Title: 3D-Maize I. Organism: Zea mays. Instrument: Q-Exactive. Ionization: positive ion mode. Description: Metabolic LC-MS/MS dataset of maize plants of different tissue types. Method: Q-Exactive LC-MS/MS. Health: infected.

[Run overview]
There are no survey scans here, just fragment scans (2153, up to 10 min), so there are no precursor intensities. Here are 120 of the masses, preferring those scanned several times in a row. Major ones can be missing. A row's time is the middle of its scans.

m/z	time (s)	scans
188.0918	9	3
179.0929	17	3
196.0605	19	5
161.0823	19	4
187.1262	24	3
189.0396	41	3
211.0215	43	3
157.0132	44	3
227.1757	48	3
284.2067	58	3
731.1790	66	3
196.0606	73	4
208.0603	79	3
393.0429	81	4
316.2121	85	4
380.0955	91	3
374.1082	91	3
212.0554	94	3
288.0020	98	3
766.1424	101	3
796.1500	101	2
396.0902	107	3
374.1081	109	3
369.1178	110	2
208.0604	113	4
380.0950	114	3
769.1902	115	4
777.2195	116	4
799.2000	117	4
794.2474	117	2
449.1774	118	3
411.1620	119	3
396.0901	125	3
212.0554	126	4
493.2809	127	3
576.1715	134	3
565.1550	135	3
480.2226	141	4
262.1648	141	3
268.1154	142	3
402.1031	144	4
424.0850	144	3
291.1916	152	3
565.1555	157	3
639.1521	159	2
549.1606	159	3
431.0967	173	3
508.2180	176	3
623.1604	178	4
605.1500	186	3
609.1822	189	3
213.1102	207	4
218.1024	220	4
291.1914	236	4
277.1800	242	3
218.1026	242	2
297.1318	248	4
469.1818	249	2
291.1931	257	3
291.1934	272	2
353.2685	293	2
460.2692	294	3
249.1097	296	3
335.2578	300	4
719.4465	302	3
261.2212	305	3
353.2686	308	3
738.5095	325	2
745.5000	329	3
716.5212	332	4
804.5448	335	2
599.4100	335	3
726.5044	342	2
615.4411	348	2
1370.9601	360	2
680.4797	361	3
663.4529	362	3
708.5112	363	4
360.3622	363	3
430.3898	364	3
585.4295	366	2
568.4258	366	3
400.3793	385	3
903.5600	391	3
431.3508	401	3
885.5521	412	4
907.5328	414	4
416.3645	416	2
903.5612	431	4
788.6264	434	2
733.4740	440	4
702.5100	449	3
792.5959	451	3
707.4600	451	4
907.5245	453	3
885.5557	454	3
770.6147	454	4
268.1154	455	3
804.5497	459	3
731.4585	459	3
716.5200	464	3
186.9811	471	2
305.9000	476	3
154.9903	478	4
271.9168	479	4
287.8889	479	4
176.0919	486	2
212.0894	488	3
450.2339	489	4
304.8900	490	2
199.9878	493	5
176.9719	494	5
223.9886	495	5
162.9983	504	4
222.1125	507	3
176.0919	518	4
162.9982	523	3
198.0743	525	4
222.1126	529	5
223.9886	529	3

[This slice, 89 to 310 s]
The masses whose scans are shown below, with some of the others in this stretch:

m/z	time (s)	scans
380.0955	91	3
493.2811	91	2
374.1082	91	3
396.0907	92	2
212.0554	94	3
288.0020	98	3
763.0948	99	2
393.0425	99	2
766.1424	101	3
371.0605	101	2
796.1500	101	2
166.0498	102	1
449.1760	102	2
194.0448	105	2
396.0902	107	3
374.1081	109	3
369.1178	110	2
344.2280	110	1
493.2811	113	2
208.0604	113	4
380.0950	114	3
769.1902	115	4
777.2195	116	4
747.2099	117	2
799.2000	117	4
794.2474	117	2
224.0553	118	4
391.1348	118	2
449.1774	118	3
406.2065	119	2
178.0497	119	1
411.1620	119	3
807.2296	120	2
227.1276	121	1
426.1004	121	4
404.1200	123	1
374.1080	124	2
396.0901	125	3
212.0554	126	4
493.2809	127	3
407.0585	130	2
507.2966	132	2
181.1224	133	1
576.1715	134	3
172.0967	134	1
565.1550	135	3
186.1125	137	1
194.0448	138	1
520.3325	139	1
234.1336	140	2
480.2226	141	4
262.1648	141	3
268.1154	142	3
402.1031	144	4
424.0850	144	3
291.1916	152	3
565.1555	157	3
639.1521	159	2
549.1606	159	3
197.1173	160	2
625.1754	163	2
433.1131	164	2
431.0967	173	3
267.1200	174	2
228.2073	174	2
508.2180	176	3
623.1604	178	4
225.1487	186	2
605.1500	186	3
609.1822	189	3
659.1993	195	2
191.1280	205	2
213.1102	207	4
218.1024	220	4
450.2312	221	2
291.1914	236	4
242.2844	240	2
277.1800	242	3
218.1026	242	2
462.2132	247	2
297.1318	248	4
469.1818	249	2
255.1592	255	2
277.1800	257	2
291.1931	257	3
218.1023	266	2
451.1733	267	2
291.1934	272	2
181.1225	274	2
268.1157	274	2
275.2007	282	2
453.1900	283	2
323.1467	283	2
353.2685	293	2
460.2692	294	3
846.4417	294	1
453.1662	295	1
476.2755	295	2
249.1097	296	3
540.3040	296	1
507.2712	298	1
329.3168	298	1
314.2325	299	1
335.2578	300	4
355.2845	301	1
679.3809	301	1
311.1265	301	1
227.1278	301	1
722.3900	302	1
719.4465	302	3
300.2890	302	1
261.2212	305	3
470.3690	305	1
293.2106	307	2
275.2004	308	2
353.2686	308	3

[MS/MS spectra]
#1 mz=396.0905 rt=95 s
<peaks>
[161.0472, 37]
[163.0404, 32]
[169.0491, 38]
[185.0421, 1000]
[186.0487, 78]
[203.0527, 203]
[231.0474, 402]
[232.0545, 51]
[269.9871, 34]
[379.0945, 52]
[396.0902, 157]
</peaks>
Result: [M+Na]+ of C15H19NO10; probably DIMBOA + O-Hex, COc1ccc2c(c1)OC(OC1OC(CO)C(O)C(O)C1O)C(=O)N2O or a near isomer. (p = 0.84).
Peak formulas, by exact mass:
185.0421: C6H10NaO5+
203.0527: C6H12NaO6+
231.0474: C7H12NaO7+
396.0902: C15H19NNaO10+ precursor

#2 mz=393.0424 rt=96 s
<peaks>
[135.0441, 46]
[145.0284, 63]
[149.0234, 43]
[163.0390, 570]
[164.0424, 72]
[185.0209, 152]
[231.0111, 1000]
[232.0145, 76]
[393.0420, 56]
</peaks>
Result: Tentatively 2-O-Caffeoylhydroxycitric acid, O=C(O)CC(O)(C(=O)O)C(OC(=O)C=Cc1ccc(O)c(O)c1)C(=O)O (C15H14O11, [M+Na]+). (p = 0.59).
Structure candidates for C15H14O11 [M+Na]+, most likely first:
2-O-Caffeoylhydroxycitric acid, O=C(O)CC(O)(C(=O)O)C(OC(=O)C=Cc1ccc(O)c(O)c1)C(=O)O, p=0.59
not listed, p=0.41
Peak formulas, by exact mass:
135.0441: C8H7O2+
145.0284: C9H5O2+
149.0234: C8H5O3+
163.0390: C9H7O3+
185.0209: C9H6NaO3+
231.0111: C6H8NaO8+
393.0420: C15H14NaO11+ precursor

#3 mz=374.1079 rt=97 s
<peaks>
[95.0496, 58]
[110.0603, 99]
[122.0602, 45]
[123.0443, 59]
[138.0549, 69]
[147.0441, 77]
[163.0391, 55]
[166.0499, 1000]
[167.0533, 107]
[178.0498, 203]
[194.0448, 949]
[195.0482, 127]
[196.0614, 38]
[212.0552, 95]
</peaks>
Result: Comes out with scan 1, and the two masses fit one molecule, C15H19NO10, as [M+Na]+ there and [M+H]+ here. [M+H]+ of C15H19NO10. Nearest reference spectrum DIMBOA + O-Hex, OC1C(OC2Oc3cc(OC)ccc3N(O)C2=O)OC(CO)C(O)C1O; the fit is partial, so an isomer is as likely.
Peak formulas, by exact mass:
95.0496: C6H7O+
110.0603: C6H8NO+
122.0602: C7H8NO+
138.0549: C7H8NO2+
166.0499: C8H8NO3+
178.0498: C9H8NO3+
194.0448: C9H8NO4+
196.0614: C9H10NO4+
212.0552: C9H10NO5+

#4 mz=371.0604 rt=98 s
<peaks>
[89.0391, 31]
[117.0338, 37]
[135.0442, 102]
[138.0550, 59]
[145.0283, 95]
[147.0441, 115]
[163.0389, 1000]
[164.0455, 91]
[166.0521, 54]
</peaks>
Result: Elutes with scan 2, and the two masses fit one molecule, C15H14O11, as [M+Na]+ there and [M+H]+ here. That would make the ion C15H15O11+.
Structure candidates for C15H14O11 [M+H]+, most likely first:
2-O-Caffeoylhydroxycitric acid, O=C(O)CC(O)(C(=O)O)C(OC(=O)C=Cc1ccc(O)c(O)c1)C(=O)O, p=0.17
not listed, p=0.83
Peak formulas, by exact mass:
135.0442: C8H7O2+
145.0283: C9H5O2+
147.0441: C9H7O2+
163.0389: C9H7O3+

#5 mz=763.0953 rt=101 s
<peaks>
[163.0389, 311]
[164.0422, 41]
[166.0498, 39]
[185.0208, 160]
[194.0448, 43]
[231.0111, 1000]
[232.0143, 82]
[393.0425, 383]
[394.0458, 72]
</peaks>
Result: Appears at about the same time as scan 2, and the two masses fit one molecule, C15H14O11, as [M+Na]+ there and [2M+Na]+ here. The ion is then C30H28NaO22+.
Peak formulas, by exact mass:
163.0389: C9H7O3+
185.0208: C9H6NaO3+
231.0111: C6H8NaO8+
393.0425: C15H14NaO11+

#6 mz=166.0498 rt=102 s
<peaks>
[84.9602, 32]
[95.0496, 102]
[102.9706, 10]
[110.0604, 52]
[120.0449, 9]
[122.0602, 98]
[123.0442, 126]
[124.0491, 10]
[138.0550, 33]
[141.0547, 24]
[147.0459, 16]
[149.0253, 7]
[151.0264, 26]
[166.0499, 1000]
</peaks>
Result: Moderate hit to Coixol, COc1ccc2[nH]c(=O)oc2c1; C8H7NO3 as [M+H]+. The formula is firmer than the structure.
Peak formulas, by exact mass:
95.0496: C6H7O+
110.0604: C6H8NO+
122.0602: C7H8NO+
123.0442: C7H7O2+
138.0550: C7H8NO2+
151.0264: C7H5NO3+•
166.0499: C8H8NO3+ precursor

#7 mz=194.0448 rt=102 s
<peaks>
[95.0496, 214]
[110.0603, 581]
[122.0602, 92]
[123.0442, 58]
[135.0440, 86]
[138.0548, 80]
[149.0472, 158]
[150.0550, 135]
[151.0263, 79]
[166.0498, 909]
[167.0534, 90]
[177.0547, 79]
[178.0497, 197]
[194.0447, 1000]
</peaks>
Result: The ion is C9H8NO4+. (p = 1.00).
Peak formulas, by exact mass:
95.0496: C6H7O+
110.0603: C6H8NO+
122.0602: C7H8NO+
123.0442: C7H7O2+
135.0440: C8H7O2+
138.0548: C7H8NO2+
149.0472: C8H7NO2+•
150.0550: C8H8NO2+
166.0498: C8H8NO3+
194.0447: C9H8NO4+ precursor

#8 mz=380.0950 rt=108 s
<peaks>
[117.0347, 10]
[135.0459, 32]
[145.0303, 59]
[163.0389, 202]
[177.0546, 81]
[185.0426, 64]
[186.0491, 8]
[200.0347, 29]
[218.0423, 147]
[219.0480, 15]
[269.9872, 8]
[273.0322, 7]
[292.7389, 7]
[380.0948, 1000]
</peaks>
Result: Likely formula C15H19NO9 ([M+Na]+, ion C15H19NNaO9+). (p = 0.93).
Structure candidates for C15H19NO9 [M+Na]+, most likely first:
HMBOA + O-Hex, COc1ccc2c(c1)OC(OC1OC(CO)C(O)C(O)C1O)C(=O)N2, p=0.10
cyclo-dopa 5-O-glucoside, O=C(O)C1Cc2cc(OC3OC(CO)C(O)C(O)C3O)c(O)cc2N1, p=0.04
O=C(C=Cc1ccc(O)c(O)c1)NOC1OC(CO)C(O)C(O)C1O (in silico), p=0.03
not listed, p=0.83
Peak formulas, by exact mass:
117.0347: C8H5O+
163.0389: C9H7O3+
177.0546: C10H9O3+
185.0426: C6H10NaO5+
200.0347: C11H6NO3+
218.0423: C9H9NNaO4+
380.0948: C15H19NNaO9+ precursor

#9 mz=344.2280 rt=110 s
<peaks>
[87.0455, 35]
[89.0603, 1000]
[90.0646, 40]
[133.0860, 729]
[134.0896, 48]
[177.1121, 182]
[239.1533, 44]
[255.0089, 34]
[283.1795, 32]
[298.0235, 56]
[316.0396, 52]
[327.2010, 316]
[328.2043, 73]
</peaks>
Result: C14H30O8, seen as [M+NH4]+; assigned to heptaethylene glycol, OCCOCCOCCOCCOCCOCCOCCO. (p = 0.96). Class: Organooxygen compounds.
Structure candidates for C14H30O8 [M+NH4]+, most likely first:
heptaethylene glycol, OCCOCCOCCOCCOCCOCCOCCO, p=0.96
not listed, p=0.04
Peak formulas, by exact mass:
89.0603: C4H9O2+ (piece *CCOCCO)
133.0860: C6H13O3+ (piece *CCOCCOCCO)
177.1121: C8H17O4+ (piece *CCOCCOCCOCCO)
327.2010: C14H31O8+

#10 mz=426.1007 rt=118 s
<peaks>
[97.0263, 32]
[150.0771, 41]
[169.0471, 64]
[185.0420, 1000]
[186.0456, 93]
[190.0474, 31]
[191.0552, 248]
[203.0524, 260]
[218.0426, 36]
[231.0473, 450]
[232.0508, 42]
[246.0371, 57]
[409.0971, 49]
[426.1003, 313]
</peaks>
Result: Likely formula C16H21NO11 ([M+Na]+, ion C16H21NNaO11+). (p = 0.96).
Structure candidates for C16H21NO11 [M+Na]+, most likely first:
COc1ccc2c(c1OC)OC(OC1OC(CO)C(O)C(O)C1O)C(=O)N2O, p=0.46
COc1ccc2c(c1)OC(O)(C1(O)C(O)OC(CO)C(O)C1O)C(=O)N2OC, p=0.05
COc1cc2c(cc1OC)N(O)C(=O)C(OC1OC(CO)C(O)C(O)C1O)O2 (in silico), p=0.04
COc1c(CO)ccc2c1OC(OC1OC(CO)C(O)C(O)C1O)C(=O)N2O, p=0.04
not listed, p=0.41
Peak formulas, by exact mass:
150.0771: C5H12NO4+
169.0471: C6H10NaO4+
185.0420: C6H10NaO5+
191.0552: C7H11O6+
203.0524: C6H12NaO6+
231.0473: C7H12NaO7+
246.0371: C10H9NNaO5+
426.1003: C16H21NNaO11+ precursor

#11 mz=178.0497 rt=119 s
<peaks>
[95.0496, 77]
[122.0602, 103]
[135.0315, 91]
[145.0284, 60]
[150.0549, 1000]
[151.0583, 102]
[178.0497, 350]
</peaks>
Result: The ion is C9H8NO3+. (p = 1.00).
Peak formulas, by exact mass:
95.0496: C6H7O+
122.0602: C7H8NO+
150.0549: C8H8NO2+
178.0497: C9H8NO3+ precursor

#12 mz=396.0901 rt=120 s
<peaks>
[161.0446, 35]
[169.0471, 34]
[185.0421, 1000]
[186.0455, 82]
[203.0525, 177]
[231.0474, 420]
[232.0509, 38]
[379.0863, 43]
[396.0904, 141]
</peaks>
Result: [M+Na]+ of C15H19NO10; probably DIMBOA + O-Hex, COc1ccc2c(c1)OC(OC1OC(CO)C(O)C(O)C1O)C(=O)N2O or a near isomer. (p = 0.86).
Peak formulas, by exact mass:
185.0421: C6H10NaO5+
203.0525: C6H12NaO6+
231.0474: C7H12NaO7+
396.0904: C15H19NNaO10+ precursor

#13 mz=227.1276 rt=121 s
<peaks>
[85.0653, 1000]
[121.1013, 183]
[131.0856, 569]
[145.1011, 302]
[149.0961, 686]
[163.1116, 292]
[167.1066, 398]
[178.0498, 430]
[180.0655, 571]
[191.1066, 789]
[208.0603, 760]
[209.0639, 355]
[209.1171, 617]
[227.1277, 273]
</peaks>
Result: The ion is C12H19O4+. (p = 0.93).
Peak formulas, by exact mass:
85.0653: C5H9O+
121.1013: C9H13+
131.0856: C10H11+
145.1011: C11H13+
149.0961: C10H13O+
163.1116: C11H15O+
167.1066: C10H15O2+
191.1066: C12H15O2+
209.1171: C12H17O3+
227.1277: C12H19O4+ precursor

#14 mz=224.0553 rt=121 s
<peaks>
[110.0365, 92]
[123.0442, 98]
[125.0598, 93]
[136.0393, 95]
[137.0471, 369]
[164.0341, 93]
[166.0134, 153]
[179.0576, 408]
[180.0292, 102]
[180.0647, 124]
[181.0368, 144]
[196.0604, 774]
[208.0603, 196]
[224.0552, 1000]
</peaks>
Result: The ion is C10H10NO5+. (p = 1.00).
Peak formulas, by exact mass:
110.0365: C6H6O2+•
123.0442: C7H7O2+
125.0598: C7H9O2+
136.0393: C7H6NO2+
137.0471: C7H7NO2+•
164.0341: C8H6NO3+
166.0134: C7H4NO4+
179.0576: C9H9NO3+•
180.0292: C8H6NO4+
181.0368: C8H7NO4+•
196.0604: C9H10NO4+
224.0552: C10H10NO5+ precursor

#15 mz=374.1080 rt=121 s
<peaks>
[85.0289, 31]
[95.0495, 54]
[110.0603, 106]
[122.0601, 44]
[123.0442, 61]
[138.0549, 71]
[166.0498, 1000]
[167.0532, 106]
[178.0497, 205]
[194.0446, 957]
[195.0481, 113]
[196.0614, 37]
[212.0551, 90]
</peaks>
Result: Comes out with scan 12, and the two masses fit one molecule, C15H19NO10, as [M+Na]+ there and [M+H]+ here. Level 3: C15H19NO10 | [M+H]+ | DIMBOA + O-Hex or isomer | COc1ccc2c(c1)OC(OC1OC(CO)C(O)C(O)C1O)C(=O)N2O.
Peak formulas, by exact mass:
85.0289: C4H5O2+
95.0495: C6H7O+
110.0603: C6H8NO+
122.0601: C7H8NO+
138.0549: C7H8NO2+
166.0498: C8H8NO3+
178.0497: C9H8NO3+
194.0446: C9H8NO4+
196.0614: C9H10NO4+
212.0551: C9H10NO5+

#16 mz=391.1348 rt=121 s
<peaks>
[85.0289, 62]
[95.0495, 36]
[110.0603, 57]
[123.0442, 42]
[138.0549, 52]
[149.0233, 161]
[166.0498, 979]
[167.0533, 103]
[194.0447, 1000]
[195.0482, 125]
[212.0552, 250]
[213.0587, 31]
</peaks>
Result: [M+NH4]+ of C15H19NO10: DIMBOA + O-Hex, COc1ccc2c(c1)OC(OC1OC(CO)C(O)C(O)C1O)C(=O)N2O, or an isomer much like it. (p = 0.90). Class: Organooxygen compounds.
Peak formulas, by exact mass:
85.0289: C4H5O2+
110.0603: C6H8NO+
123.0442: C7H7O2+
138.0549: C7H8NO2+
149.0233: C8H5O3+
166.0498: C8H8NO3+
194.0447: C9H8NO4+
212.0552: C9H10NO5+

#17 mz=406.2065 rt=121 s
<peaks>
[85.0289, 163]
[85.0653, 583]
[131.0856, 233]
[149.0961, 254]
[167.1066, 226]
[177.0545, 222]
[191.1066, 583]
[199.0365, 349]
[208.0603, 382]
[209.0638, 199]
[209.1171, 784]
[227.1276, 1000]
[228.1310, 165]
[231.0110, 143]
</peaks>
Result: The ion is C18H32NO9+. (p = 0.91).
Peak formulas, by exact mass:
85.0289: C4H5O2+
85.0653: C5H9O+
131.0856: C10H11+
149.0961: C10H13O+
167.1066: C10H15O2+
177.0545: C10H9O3+
191.1066: C12H15O2+
208.0603: C10H10NO4+
209.1171: C12H17O3+
227.1276: C12H19O4+

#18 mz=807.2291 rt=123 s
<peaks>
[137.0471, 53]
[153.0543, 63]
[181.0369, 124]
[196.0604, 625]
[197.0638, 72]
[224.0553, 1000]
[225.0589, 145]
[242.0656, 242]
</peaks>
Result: The ion is C32H43N2O22+. (p = 0.93). Class: Organooxygen compounds.
Peak formulas, by exact mass:
153.0543: C8H9O3+
181.0369: C8H7NO4+•
196.0604: C9H10NO4+
224.0553: C10H10NO5+
242.0656: C10H12NO6+

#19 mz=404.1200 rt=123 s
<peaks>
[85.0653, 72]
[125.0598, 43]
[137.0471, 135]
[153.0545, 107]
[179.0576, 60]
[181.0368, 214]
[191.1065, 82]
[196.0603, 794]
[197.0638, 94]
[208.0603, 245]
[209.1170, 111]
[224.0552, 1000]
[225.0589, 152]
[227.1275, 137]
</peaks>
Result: [M+H]+ of C16H21NO11; a weak lead is COc1ccc2c(c1OC)OC(OC1OC(CO)C(O)C(O)C1O)C(=O)N2O or something close to it. (p = 0.57).
Peak formulas, by exact mass:
85.0653: C5H9O+
125.0598: C7H9O2+
137.0471: C7H7NO2+•
153.0545: C8H9O3+
181.0368: C8H7NO4+•
191.1065: C12H15O2+
196.0603: C9H10NO4+
208.0603: C10H10NO4+
209.1170: C12H17O3+
224.0552: C10H10NO5+
227.1275: C12H19O4+

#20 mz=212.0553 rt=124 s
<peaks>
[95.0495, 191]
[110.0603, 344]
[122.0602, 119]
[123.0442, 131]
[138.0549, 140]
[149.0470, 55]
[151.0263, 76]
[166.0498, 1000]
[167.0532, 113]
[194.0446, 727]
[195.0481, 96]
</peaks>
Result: The ion is C9H10NO5+. (p = 1.00). Class: Benzoxazines.
Peak formulas, by exact mass:
95.0495: C6H7O+
110.0603: C6H8NO+
122.0602: C7H8NO+
123.0442: C7H7O2+
138.0549: C7H8NO2+
166.0498: C8H8NO3+
194.0446: C9H8NO4+

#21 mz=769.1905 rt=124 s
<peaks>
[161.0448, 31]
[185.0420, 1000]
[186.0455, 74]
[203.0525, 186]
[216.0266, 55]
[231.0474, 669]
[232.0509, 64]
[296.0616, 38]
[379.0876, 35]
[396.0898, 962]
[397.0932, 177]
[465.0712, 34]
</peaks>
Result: Appears at about the same time as scan 16, and the two masses fit one molecule, C15H19NO10, as [M+NH4]+ there and [2M+Na]+ here. The ion is then C30H38N2NaO20+.
Peak formulas, by exact mass:
185.0420: C6H10NaO5+
216.0266: C9H7NNaO4+
396.0898: C15H19NNaO10+

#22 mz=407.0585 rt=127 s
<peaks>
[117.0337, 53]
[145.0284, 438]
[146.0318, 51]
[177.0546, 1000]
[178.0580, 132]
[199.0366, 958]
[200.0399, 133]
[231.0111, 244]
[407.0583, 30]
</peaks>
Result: Likely formula C16H16O11 ([M+Na]+, ion C16H16NaO11+). (p = 0.99).
Structure candidates for C16H16O11 [M+Na]+, most likely first:
2-Feruloylhydroxycitric acid, COc1cc(C=CC(=O)OC(C(=O)O)C(O)(CC(=O)O)C(=O)O)ccc1O, p=0.45
not listed, p=0.55
Peak formulas, by exact mass:
117.0337: C8H5O+
145.0284: C9H5O2+
177.0546: C10H9O3+
199.0366: C10H8NaO3+
231.0111: C6H8NaO8+
407.0583: C16H16NaO11+ precursor

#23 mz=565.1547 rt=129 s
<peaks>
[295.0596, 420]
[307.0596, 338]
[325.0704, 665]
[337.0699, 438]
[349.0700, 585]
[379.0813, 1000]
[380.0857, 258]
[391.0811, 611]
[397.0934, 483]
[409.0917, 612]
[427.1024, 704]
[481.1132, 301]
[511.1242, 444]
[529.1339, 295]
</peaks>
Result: Putatively Isoschaftoside (C26H28O14, [M+H]+): O=c1cc(-c2ccc(O)cc2)oc2c(C3OC(CO)C(O)C(O)C3O)c(O)c(C3OCC(O)C(O)C3O)c(O)c12.
Peak formulas, by exact mass:
295.0596: C17H11O5+
307.0596: C18H11O5+
325.0704: C18H13O6+
397.0934: C21H17O8+
427.1024: C22H19O9+
481.1132: C25H21O10+
511.1242: C26H23O11+
529.1339: C26H25O12+

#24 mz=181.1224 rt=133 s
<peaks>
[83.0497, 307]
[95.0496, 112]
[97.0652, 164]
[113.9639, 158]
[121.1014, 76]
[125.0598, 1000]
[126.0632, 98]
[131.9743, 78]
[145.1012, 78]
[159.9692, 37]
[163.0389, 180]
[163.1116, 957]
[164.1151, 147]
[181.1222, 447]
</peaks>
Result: The ion is C11H17O2+. (p = 1.00).
Peak formulas, by exact mass:
83.0497: C5H7O+
95.0496: C6H7O+
97.0652: C6H9O+
121.1014: C9H13+
125.0598: C7H9O2+
145.1012: C11H13+
163.1116: C11H15O+
181.1222: C11H17O2+ precursor

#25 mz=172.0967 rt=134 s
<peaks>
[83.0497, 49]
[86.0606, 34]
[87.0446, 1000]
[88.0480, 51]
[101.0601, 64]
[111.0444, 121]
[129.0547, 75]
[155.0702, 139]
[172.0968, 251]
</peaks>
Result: The ion is C8H14NO3+. (p = 0.99).
Peak formulas, by exact mass:
83.0497: C5H7O+
87.0446: C4H7O2+
101.0601: C5H9O2+
111.0444: C6H7O2+
129.0547: C6H9O3+
155.0702: C8H11O3+
172.0968: C8H14NO3+ precursor

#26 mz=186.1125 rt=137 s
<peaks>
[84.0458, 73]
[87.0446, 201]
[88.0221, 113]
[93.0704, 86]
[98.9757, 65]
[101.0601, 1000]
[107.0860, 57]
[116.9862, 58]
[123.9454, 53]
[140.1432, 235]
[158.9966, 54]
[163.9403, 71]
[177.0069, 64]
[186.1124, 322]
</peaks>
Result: The ion is C9H16NO3+. (p = 0.93).
Peak formulas, by exact mass:
87.0446: C4H7O2+
93.0704: C7H9+
101.0601: C5H9O2+
107.0860: C8H11+
186.1124: C9H16NO3+ precursor

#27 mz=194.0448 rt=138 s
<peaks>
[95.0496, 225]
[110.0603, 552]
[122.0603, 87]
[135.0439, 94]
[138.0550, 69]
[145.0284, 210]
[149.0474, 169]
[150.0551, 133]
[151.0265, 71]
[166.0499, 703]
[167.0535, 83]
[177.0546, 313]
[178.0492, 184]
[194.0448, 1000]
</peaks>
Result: The ion is C9H8NO4+. (p = 1.00).
Peak formulas, by exact mass:
95.0496: C6H7O+
110.0603: C6H8NO+
122.0603: C7H8NO+
135.0439: C8H7O2+
138.0550: C7H8NO2+
149.0474: C8H7NO2+•
150.0551: C8H8NO2+
151.0265: C7H5NO3+•
166.0499: C8H8NO3+
194.0448: C9H8NO4+ precursor

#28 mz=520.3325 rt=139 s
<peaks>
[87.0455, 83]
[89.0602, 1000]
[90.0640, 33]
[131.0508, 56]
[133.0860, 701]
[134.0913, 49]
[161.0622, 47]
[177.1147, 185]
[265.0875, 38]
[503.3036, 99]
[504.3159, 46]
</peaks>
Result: Putatively undecaethylene glycol (C22H46O12, [M+NH4]+): OCCOCCOCCOCCOCCOCCOCCOCCOCCOCCOCCO.
Peak formulas, by exact mass:
89.0602: C4H9O2+ (piece *CCOCCO)
133.0860: C6H13O3+ (piece *CCOCCOCCO)
177.1147: C11H15NO+•

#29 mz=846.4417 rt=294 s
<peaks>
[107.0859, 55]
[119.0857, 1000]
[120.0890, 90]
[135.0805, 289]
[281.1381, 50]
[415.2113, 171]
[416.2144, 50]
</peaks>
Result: Low-mass fragments fit 119.0857 C9H11+, 107.0859 C8H11+.

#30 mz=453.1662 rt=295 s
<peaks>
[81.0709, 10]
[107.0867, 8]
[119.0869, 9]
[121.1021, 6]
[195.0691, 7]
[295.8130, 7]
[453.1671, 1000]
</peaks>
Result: Best ion formula, uncertain: C24H30KO6+. A better scan would help confirm this. (p = 0.71).
Peak formulas, by exact mass:
81.0709: C6H9+
107.0867: C8H11+
121.1021: C9H13+
453.1671: C24H30KO6+ precursor

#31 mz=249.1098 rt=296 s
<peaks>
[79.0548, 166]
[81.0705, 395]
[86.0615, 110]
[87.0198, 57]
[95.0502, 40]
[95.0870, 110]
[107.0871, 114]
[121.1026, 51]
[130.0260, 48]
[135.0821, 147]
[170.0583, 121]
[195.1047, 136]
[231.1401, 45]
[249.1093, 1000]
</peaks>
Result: Best ion formula, uncertain: C12H18NaO4+. (p = 0.59).
Peak formulas, by exact mass:
79.0548: C6H7+
81.0705: C6H9+
95.0502: C6H7O+
170.0583: C8H10O4+•
249.1093: C12H18NaO4+ precursor

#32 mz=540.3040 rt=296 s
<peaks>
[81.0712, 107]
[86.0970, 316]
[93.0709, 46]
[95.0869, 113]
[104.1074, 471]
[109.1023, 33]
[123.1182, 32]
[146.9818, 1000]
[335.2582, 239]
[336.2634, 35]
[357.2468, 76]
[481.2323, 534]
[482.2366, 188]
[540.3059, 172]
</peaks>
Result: Tentatively the lipid LPC 18:3 (C26H48NO7P, [M+Na]+). (p = 0.63).
Peak formulas, by exact mass:
86.0970: C5H12N+
93.0709: C7H9+
104.1074: C5H14NO+
146.9818: C2H5NaO4P+
335.2582: C21H35O3+
481.2323: C23H39NaO7P+
540.3059: C26H48NNaO7P+ precursor

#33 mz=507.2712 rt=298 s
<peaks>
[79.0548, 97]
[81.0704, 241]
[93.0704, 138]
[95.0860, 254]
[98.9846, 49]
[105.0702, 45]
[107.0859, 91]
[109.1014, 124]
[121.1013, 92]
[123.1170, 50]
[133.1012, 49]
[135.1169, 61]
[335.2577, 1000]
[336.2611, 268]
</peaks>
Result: Likely the lipid LPG 18:3 (C24H43O9P, [M+H]+). (p = 0.74).
Peak formulas, by exact mass:
79.0548: C6H7+
81.0704: C6H9+
93.0704: C7H9+
95.0860: C7H11+
98.9846: H4O4P+
105.0702: C8H9+
107.0859: C8H11+
109.1014: C8H13+
121.1013: C9H13+
123.1170: C9H15+
133.1012: C10H13+
135.1169: C10H15+
335.2577: C21H35O3+

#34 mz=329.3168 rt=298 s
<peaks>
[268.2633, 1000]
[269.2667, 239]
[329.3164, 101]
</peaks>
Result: [M+H]+ of C19H40N2O2; probably N,N-dimethyl-3-(tetradecanoylamino)propan-1-amine oxide, CCCCCCCCCCCCCC(=O)NCCC[N+](C)(C)[O-] or a near isomer. (p = 0.72).
Peak formulas, by exact mass:
268.2633: C17H34NO+
329.3164: C19H41N2O2+ precursor

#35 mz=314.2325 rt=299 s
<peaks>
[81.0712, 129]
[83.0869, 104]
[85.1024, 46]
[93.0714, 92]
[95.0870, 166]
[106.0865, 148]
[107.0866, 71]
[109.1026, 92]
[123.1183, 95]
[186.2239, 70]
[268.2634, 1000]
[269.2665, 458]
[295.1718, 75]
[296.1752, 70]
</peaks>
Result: Likely formula C17H28O4 ([M+NH4]+, ion C17H32NO4+).

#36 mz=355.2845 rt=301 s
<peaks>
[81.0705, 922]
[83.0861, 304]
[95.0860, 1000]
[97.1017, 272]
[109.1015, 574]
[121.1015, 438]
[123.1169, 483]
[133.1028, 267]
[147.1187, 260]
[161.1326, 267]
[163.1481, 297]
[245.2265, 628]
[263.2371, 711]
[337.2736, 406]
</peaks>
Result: Likely formula C21H38O4 ([M+H]+, ion C21H39O4+). (p = 0.95).
Peak formulas, by exact mass:
81.0705: C6H9+
83.0861: C6H11+
95.0860: C7H11+
97.1017: C7H13+
109.1015: C8H13+
121.1015: C9H13+
123.1169: C9H15+
161.1326: C12H17+
163.1481: C12H19+
245.2265: C18H29+
263.2371: C18H31O+
337.2736: C21H37O3+

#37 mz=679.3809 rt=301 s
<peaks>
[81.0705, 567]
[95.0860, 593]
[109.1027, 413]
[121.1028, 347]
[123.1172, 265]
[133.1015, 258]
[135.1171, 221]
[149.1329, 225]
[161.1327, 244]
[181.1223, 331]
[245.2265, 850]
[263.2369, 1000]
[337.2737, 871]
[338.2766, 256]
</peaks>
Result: Low-mass fragments fit 161.1327 C12H17+, 149.1329 C11H17+, 135.1171 C10H15+, 133.1015 C10H13+, 123.1172 C9H15+, 95.0860 C7H11+, 81.0705 C6H9+.

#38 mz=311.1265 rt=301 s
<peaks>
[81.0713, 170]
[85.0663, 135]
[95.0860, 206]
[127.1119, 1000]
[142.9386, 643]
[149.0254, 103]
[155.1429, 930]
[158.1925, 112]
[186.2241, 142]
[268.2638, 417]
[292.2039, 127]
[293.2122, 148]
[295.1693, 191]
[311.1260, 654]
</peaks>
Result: Low-mass fragments fit 127.1119 C8H15O+, 95.0860 C7H11+.

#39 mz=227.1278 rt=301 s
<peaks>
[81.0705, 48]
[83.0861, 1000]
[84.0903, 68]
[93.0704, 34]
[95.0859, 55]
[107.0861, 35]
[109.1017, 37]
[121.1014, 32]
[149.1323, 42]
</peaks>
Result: [M+H]+ of C12H18O4; a weak lead is 1,6-Bis(acryloyloxy)hexane, C=CC(=O)OCCCCCCOC(=O)C=C or something close to it. (p = 0.54).
Structure candidates for C12H18O4 [M+H]+, most likely first:
1,6-Bis(acryloyloxy)hexane, C=CC(=O)OCCCCCCOC(=O)C=C, p=0.47
(3-methyl-5-prop-2-enoyloxypentyl) prop-2-enoate, C=CC(=O)OCCC(C)CCOC(=O)C=C, p=0.08
5-prop-2-enoyloxyhexyl prop-2-enoate, C=CC(=O)OCCCCC(C)OC(=O)C=C, p=0.04
2-prop-2-enoyloxyhexyl prop-2-enoate, C=CC(=O)OCC(CCCC)OC(=O)C=C, p=0.04
not listed, p=0.37
Peak formulas, by exact mass:
81.0705: C6H9+
83.0861: C6H11+
95.0859: C7H11+
149.1323: C11H17+

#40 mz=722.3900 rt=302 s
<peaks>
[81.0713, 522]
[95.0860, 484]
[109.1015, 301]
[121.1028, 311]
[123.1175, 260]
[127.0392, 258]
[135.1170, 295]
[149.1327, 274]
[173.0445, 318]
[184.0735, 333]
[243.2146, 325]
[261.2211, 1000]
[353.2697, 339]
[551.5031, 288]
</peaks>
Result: Low-mass fragments fit 149.1327 C11H17+, 135.1170 C10H15+, 127.0392 C6H7O3+, 123.1175 C9H15+, 109.1015 C8H13+, 95.0860 C7H11+.

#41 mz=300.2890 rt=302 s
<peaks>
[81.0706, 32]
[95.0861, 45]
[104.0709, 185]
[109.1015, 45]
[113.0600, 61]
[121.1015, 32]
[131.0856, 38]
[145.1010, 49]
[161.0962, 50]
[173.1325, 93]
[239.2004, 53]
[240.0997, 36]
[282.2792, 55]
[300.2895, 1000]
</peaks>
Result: The ion is C18H38NO2+. A better scan would help confirm this. (p = 0.96).
Peak formulas, by exact mass:
81.0706: C6H9+
95.0861: C7H11+
104.0709: C4H10NO2+
109.1015: C8H13+
113.0600: C6H9O2+
121.1015: C9H13+
282.2792: C18H36NO+
300.2895: C18H38NO2+ precursor

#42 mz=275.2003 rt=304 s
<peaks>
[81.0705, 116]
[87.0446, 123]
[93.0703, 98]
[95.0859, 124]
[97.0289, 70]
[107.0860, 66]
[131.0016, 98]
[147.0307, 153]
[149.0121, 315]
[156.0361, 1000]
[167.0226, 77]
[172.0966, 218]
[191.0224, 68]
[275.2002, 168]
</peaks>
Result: The ion is C18H27O2+. A better scan would help confirm this. Some main peaks are unassigned, so the spectrum may be mixed.

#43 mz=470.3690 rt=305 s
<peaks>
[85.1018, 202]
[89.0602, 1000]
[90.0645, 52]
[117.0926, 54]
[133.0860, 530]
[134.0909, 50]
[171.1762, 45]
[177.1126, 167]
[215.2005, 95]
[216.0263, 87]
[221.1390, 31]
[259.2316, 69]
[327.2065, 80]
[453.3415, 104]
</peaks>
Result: Tentatively CCCCCCCCCOCCOCCOCCOCCOCCOCCOCCO (C23H48O8, [M+NH4]+). (p = 0.62).
Structure candidates for C23H48O8 [M+NH4]+, most likely first:
CCCCCCCCCOCCOCCOCCOCCOCCOCCOCCO, p=0.62
not listed, p=0.38
Peak formulas, by exact mass:
85.1018: C6H13+
89.0602: C4H9O2+
133.0860: C6H13O3+
177.1126: C8H17O4+
215.2005: C13H27O2+
453.3415: C23H49O8+

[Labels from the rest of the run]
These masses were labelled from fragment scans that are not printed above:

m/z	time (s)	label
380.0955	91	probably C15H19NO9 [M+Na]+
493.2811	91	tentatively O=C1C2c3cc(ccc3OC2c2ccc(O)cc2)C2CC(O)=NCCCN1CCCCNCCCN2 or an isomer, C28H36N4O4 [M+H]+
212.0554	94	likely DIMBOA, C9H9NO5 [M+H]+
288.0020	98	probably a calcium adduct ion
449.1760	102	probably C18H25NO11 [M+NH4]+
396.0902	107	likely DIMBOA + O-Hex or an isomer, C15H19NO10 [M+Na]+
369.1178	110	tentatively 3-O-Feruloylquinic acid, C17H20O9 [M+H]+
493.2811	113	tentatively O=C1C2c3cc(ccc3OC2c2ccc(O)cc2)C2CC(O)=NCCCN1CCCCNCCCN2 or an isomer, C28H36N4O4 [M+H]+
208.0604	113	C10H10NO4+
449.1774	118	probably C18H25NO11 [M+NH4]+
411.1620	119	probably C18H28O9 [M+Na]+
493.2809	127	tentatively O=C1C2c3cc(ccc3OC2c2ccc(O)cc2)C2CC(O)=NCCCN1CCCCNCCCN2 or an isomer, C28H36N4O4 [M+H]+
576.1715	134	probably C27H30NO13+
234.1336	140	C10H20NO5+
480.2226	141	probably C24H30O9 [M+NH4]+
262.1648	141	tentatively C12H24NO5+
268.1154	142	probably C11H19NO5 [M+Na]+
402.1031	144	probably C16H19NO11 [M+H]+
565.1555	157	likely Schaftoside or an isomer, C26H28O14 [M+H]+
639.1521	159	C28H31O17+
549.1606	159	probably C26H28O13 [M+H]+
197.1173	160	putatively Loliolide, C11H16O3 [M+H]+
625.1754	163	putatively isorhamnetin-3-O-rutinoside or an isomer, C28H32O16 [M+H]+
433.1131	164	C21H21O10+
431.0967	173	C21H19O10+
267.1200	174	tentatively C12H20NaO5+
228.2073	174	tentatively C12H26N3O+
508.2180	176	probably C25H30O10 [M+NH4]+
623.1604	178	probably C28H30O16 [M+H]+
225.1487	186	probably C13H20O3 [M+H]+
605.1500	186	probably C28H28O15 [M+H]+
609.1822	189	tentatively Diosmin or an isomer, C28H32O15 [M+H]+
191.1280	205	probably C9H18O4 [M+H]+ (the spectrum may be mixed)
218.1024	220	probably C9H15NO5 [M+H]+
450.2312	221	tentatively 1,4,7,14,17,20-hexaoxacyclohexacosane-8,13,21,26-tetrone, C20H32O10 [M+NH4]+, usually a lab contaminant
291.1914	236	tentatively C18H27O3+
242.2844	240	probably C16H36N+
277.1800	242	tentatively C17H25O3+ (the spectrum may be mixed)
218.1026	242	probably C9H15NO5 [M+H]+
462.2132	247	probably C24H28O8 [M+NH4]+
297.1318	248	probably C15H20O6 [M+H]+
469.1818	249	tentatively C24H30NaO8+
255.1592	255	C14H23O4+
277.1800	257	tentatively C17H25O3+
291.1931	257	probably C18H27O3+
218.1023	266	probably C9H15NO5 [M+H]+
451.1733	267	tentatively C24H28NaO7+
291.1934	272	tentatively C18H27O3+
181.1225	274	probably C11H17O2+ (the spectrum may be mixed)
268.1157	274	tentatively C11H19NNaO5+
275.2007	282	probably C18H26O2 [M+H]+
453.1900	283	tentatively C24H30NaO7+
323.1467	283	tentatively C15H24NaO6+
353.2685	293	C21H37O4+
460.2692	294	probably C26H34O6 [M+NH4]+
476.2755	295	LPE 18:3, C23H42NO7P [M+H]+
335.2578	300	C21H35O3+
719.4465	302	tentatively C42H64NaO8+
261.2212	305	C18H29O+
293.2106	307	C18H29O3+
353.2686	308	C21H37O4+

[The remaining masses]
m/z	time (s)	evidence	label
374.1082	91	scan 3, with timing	probably [M+H]+ of the molecule that gives 396.0907 (likely DIMBOA + O-Hex or an isomer)
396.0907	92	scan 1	likely DIMBOA + O-Hex or an isomer, C15H19NO10 [M+Na]+
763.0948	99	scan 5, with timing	probably [2M+Na]+ of the molecule that gives 393.0425 (tentatively 2-O-Caffeoylhydroxycitric acid)
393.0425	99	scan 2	tentatively 2-O-Caffeoylhydroxycitric acid, C15H14O11 [M+Na]+
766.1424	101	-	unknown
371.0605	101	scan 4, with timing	probably [M+H]+ of the molecule that gives 393.0425 (tentatively 2-O-Caffeoylhydroxycitric acid)
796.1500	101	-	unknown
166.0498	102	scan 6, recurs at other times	tentatively Coixol or an isomer, C8H7NO3 [M+H]+ (perhaps background, or a peak's tail)
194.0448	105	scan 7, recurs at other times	C9H8NO4+ (perhaps background, or a peak's tail)
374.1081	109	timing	probably [M+H]+ of the molecule that gives 396.0902 (likely DIMBOA + O-Hex or an isomer)
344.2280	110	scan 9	heptaethylene glycol, C14H30O8 [M+NH4]+, usually a lab contaminant
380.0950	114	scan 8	probably C15H19NO9 [M+Na]+
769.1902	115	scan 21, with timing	probably [2M+Na]+ of the molecule that gives 391.1348 (DIMBOA + O-Hex or an isomer)
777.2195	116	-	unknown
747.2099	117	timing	probably [2M+H]+ of the molecule that gives 391.1348 (DIMBOA + O-Hex or an isomer)
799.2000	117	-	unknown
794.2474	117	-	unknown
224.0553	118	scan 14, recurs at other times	C10H10NO5+ (perhaps background, or a peak's tail)
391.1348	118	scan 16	DIMBOA + O-Hex or an isomer, C15H19NO10 [M+NH4]+
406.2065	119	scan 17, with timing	probably [M+NH4]+ of the molecule that gives 411.1620 (C18H28O9)
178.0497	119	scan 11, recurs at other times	C9H8NO3+ (perhaps background, or a peak's tail)
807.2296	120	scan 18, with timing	probably [2M+H]+ of the molecule that gives 404.1200 (C16H21NO11)
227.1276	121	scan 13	C12H19O4+
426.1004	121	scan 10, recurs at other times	probably C16H21NO11 [M+Na]+ (perhaps background, or a peak's tail)
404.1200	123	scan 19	tentatively COc1ccc2c(c1OC)OC(OC1OC(CO)C(O)C(O)C1O)C(=O)N2O or an isomer, C16H21NO11 [M+H]+
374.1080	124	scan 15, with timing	probably [M+H]+ of the molecule that gives 396.0901 (likely DIMBOA + O-Hex or an isomer)
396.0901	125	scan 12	likely DIMBOA + O-Hex or an isomer, C15H19NO10 [M+Na]+
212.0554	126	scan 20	C9H10NO5+
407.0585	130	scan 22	probably C16H16O11 [M+Na]+
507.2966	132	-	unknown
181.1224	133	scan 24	C11H17O2+
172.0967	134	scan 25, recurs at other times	C8H14NO3+ (perhaps background, or a peak's tail)
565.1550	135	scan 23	putatively Isoschaftoside, C26H28O14 [M+H]+
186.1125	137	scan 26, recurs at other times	C9H16NO3+ (perhaps background, or a peak's tail)
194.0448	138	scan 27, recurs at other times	C9H8NO4+ (perhaps background, or a peak's tail)
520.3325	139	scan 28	putatively undecaethylene glycol, C22H46O12 [M+NH4]+, usually a lab contaminant
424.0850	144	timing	probably [M+Na]+ of the molecule that gives 402.1031 (C16H19NO11)
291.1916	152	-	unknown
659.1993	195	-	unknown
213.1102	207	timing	probably [M+Na]+ of the molecule that gives 191.1280 (C9H18O4)
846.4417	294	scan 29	unknown
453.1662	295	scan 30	tentatively C24H30KO6+
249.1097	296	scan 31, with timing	probably [M+Na]+ of the molecule that gives 227.1278 (tentatively 1,6-Bis(acryloyloxy)hexane or an isomer), usually a lab contaminant
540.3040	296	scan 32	tentatively LPC 18:3, C26H48NO7P [M+Na]+
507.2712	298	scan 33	likely LPG 18:3, C24H43O9P [M+H]+
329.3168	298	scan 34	likely N,N-dimethyl-3-(tetradecanoylamino)propan-1-amine oxide or an isomer, C19H40N2O2 [M+H]+, usually a lab contaminant
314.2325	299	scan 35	probably C17H28O4 [M+NH4]+
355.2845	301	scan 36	probably C21H38O4 [M+H]+
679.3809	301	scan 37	unknown
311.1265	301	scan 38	unknown
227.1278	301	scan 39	tentatively 1,6-Bis(acryloyloxy)hexane or an isomer, C12H18O4 [M+H]+, usually a lab contaminant
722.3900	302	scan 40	unknown
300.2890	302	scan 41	probably C18H38NO2+
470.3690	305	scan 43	tentatively CCCCCCCCCOCCOCCOCCOCCOCCOCCOCCO, C23H48O8 [M+NH4]+, usually a lab contaminant
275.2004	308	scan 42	probably C18H27O2+ (the spectrum may be mixed)

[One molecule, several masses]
- At 92 s, 2 masses probably come from one molecule, likely DIMBOA + O-Hex or an isomer (C15H19NO10): 396.0907 [M+Na]+ and 374.1082 [M+H]+.
- At 99 s, 3 masses probably come from one molecule, tentatively 2-O-Caffeoylhydroxycitric acid (C15H14O11): 393.0425 [M+Na]+, 371.0605 [M+H]+ and 763.0948 [2M+Na]+.
- At 107 s, 2 masses probably come from one molecule, likely DIMBOA + O-Hex or an isomer (C15H19NO10): 396.0902 [M+Na]+ and 374.1081 [M+H]+.
- At 118 s, 3 masses probably come from one molecule, DIMBOA + O-Hex or an isomer (C15H19NO10): 391.1348 [M+NH4]+, 747.2099 [2M+H]+ and 769.1902 [2M+Na]+.
- At 119 s, 2 masses probably come from one molecule, C18H28O9: 411.1620 [M+Na]+ and 406.2065 [M+NH4]+.
- At 123 s, 2 masses probably come from one molecule, tentatively COc1ccc2c(c1OC)OC(OC1OC(CO)C(O)C(O)C1O)C(=O)N2O or an isomer (C16H21NO11): 404.1200 [M+H]+ and 807.2296 [2M+H]+.
- At 125 s, 2 masses probably come from one molecule, likely DIMBOA + O-Hex or an isomer (C15H19NO10): 396.0901 [M+Na]+ and 374.1080 [M+H]+.
- At 144 s, 2 masses probably come from one molecule, C16H19NO11: 402.1031 [M+H]+ and 424.0850 [M+Na]+.
- At 205 s, 2 masses probably come from one molecule, C9H18O4: 191.1280 [M+H]+ and 213.1102 [M+Na]+.
- At 301 s, 2 masses probably come from one molecule, tentatively 1,6-Bis(acryloyloxy)hexane or an isomer (C12H18O4), usually a lab contaminant: 227.1278 [M+H]+ and 249.1097 [M+Na]+.